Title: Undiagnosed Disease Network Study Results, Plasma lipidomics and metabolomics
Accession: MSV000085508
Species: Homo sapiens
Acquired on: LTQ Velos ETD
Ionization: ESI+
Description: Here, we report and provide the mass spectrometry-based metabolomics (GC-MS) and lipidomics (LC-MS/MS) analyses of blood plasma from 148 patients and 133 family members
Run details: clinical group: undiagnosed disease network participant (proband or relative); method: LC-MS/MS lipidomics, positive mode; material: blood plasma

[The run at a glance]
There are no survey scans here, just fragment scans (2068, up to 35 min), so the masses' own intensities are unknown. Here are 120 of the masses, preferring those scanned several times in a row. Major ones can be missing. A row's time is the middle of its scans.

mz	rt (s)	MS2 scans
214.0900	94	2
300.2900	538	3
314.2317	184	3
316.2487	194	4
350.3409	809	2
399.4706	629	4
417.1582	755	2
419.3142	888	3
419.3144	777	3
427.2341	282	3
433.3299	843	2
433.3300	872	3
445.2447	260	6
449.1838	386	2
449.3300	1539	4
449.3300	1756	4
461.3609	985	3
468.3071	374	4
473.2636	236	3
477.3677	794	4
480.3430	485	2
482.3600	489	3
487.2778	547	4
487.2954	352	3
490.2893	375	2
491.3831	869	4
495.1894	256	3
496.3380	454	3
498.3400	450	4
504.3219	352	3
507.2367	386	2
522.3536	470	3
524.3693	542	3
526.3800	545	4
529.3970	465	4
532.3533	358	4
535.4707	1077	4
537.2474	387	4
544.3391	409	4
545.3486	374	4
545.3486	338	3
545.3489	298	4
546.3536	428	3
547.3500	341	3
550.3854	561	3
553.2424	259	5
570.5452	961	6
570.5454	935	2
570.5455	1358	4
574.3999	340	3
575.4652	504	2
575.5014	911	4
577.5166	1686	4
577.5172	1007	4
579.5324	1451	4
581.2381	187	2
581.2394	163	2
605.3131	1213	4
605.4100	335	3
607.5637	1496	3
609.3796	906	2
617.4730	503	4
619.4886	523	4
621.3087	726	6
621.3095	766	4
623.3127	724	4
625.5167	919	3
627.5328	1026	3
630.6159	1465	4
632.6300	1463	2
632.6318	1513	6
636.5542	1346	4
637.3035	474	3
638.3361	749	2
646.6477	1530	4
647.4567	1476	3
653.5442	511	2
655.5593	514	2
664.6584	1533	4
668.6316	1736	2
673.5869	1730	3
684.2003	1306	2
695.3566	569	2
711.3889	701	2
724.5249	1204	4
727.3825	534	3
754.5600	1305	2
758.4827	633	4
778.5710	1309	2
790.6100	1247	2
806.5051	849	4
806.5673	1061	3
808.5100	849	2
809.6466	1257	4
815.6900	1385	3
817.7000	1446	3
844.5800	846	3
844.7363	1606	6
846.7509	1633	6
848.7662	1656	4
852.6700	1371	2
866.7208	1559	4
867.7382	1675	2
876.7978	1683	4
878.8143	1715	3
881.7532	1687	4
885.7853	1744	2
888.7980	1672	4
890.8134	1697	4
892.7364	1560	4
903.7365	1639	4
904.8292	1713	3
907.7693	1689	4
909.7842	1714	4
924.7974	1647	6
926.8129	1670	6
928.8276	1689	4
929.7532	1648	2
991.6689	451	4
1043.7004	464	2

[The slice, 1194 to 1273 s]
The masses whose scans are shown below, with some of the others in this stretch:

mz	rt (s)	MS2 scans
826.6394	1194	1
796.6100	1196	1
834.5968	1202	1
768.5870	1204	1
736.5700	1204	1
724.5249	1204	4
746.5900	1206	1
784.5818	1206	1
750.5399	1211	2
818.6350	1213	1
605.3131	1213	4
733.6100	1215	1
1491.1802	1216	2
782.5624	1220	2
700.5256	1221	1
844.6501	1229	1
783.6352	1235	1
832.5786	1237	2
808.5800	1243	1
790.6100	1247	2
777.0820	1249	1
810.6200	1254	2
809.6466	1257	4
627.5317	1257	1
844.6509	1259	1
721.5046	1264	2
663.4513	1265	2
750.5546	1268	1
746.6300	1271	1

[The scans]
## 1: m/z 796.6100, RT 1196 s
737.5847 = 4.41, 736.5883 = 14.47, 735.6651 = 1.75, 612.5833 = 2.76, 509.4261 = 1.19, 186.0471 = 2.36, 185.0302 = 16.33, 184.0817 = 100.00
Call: Best ion formula, uncertain: C46H85NO7P+. What was isolated is the M+2 isotope of that ion.

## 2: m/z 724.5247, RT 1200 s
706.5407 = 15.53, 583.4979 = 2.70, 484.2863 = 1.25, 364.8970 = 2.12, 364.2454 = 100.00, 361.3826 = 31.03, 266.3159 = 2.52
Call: Best ion formula, uncertain: C41H75NO7P+. This scan alone may not settle the call.

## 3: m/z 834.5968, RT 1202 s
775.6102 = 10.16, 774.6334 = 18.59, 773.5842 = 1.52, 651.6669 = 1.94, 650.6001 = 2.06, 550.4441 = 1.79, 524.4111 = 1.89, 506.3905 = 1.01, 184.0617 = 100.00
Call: Composition C48H85NO8P+; not identified further. This scan alone may not settle the call.

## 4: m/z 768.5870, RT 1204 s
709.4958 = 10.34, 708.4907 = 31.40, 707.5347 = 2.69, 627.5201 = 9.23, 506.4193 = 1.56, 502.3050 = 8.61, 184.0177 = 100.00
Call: Best ion formula, uncertain: C44H83NO7P+. Some main peaks are unassigned, so the spectrum may be mixed.

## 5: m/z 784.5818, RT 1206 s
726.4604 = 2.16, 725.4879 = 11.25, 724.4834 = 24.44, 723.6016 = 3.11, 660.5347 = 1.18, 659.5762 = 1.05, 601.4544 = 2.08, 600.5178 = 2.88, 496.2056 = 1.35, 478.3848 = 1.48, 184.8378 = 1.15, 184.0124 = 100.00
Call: Best ion formula, uncertain: C44H83NO8P+. This scan alone may not settle the call. Confidence 0.69.

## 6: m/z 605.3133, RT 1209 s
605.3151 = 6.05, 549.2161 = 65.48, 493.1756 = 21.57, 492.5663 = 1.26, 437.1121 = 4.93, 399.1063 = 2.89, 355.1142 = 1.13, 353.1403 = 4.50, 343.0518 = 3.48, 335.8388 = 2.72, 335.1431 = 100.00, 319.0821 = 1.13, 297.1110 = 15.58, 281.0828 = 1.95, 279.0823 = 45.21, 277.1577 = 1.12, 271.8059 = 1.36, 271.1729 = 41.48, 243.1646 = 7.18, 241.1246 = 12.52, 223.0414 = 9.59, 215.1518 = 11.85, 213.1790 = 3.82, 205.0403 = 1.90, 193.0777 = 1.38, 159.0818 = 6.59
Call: Composition C33H51O6P2+; not identified further. This scan alone may not settle the call.

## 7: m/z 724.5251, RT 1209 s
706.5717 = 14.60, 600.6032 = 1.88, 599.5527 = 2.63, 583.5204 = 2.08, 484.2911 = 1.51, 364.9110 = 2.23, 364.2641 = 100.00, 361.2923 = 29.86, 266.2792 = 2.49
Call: Composition C41H75NO7P+; not identified further. This scan alone may not settle the call.

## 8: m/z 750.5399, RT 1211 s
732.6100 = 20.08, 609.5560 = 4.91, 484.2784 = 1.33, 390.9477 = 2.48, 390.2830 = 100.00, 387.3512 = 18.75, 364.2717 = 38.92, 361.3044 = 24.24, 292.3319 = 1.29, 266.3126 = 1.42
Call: Best ion formula, uncertain: C43H77NO7P+. This scan alone may not settle the call.

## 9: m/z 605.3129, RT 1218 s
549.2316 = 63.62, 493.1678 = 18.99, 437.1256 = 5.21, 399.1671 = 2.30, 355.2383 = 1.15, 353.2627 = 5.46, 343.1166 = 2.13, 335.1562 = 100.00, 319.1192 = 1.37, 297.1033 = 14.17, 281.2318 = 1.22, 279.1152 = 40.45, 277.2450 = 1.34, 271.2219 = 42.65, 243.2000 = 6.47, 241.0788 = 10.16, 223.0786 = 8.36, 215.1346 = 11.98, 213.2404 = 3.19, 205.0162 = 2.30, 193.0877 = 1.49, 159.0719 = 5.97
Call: Likely Bis (2,4-di-tert-butylphenyl) pentaerythritol diphosphite, CC(C)(C)c1ccc(OP2OCC3(CO2)COP(Oc2ccc(C(C)(C)C)cc2C(C)(C)C)OC3)c(C(C)(C)C)c1 (C33H50O6P2, [M+H]+). Confidence 0.73. Class: Benzene and substituted derivatives. This scan alone may not settle the call.
Structure candidates for C33H50O6P2 [M+H]+, most likely first:
  Bis (2,4-di-tert-butylphenyl) pentaerythritol diphosphite, CC(C)(C)c1ccc(OP2OCC3(CO2)COP(Oc2ccc(C(C)(C)C)cc2C(C)(C)C)OC3)c(C(C)(C)C)c1: 73%
  other: 27%

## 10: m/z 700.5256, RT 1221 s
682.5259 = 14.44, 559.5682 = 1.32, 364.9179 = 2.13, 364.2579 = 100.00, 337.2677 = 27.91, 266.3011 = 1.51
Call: Composition C39H75NO7P+; not identified further. This scan alone may not settle the call.

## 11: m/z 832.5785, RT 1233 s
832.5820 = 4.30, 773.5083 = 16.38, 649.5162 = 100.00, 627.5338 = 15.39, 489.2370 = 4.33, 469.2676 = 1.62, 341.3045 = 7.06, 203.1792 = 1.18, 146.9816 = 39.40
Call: A weak lead: PC 38:4, C46H84NO8P, [M+Na]+. Confidence 0.50.

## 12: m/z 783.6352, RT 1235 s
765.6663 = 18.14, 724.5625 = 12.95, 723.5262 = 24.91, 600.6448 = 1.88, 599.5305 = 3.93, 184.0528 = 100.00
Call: Composition C45H88N2O6P+; not identified further. This scan alone may not settle the call.

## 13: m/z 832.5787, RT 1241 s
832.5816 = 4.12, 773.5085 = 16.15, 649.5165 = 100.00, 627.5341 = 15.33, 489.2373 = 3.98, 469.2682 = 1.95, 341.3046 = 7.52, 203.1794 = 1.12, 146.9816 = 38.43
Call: A weak lead: PC 38:4, C46H84NO8P, [M+Na]+. Confidence 0.50.

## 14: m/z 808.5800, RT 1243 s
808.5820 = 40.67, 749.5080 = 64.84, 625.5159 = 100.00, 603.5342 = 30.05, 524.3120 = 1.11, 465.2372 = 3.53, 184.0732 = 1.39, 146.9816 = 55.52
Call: Best ion formula, uncertain: C44H84NNaO8P+. Confidence 0.64. Class: Glycerophospholipids.

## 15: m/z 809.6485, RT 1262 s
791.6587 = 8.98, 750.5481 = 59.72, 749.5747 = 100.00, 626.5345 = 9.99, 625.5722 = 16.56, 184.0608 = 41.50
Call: Best ion formula, uncertain: C47H90N2O6P+. This scan alone may not settle the call.

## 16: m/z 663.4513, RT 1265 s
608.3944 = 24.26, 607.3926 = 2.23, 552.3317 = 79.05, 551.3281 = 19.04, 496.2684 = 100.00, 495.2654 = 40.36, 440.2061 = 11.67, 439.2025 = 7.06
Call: Likely Tris(2,4-di-tert-butylphenyl)phosphate, CC(C)(C)c1ccc(OP(=O)(Oc2ccc(C(C)(C)C)cc2C(C)(C)C)Oc2ccc(C(C)(C)C)cc2C(C)(C)C)c(C(C)(C)C)c1 (C42H63O4P, [M+H]+).

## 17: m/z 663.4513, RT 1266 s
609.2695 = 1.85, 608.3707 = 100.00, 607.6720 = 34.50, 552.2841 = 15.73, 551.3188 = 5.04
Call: Composition C42H64O4P+; not identified further. This scan alone may not settle the call. Some main peaks are unassigned, so the spectrum may be mixed.

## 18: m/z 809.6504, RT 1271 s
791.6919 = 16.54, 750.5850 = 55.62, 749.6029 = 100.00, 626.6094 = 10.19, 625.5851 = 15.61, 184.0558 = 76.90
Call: Best ion formula, uncertain: C47H90N2O6P+. This scan alone may not settle the call.

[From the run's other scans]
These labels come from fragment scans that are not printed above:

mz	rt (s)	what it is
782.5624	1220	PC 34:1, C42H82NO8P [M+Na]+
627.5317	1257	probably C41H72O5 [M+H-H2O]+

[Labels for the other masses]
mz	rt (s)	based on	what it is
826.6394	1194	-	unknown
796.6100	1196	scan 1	perhaps an isotope peak of C46H85NO7P+
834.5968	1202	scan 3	probably C48H85NO8P+
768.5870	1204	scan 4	tentatively C44H83NO7P+ (the spectrum may be mixed)
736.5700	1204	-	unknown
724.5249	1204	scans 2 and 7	tentatively C41H75NO7P+
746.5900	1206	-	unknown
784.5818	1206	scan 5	tentatively C44H83NO8P+
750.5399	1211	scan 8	tentatively C43H77NO7P+
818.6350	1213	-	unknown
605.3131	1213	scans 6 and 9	likely Bis (2,4-di-tert-butylphenyl) pentaerythritol diphosphite, C33H50O6P2 [M+H]+, usually a lab contaminant
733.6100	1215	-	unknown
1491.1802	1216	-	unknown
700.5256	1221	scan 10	probably C39H75NO7P+
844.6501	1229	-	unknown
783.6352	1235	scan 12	probably C45H88N2O6P+
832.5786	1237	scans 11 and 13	tentatively PC 38:4, C46H84NO8P [M+Na]+
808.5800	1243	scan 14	tentatively C44H84NNaO8P+
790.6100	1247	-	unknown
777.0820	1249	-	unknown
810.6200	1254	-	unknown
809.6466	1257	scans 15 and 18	tentatively C47H90N2O6P+
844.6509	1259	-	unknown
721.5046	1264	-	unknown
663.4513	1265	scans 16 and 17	likely Tris(2,4-di-tert-butylphenyl)phosphate, C42H63O4P [M+H]+, usually a lab contaminant
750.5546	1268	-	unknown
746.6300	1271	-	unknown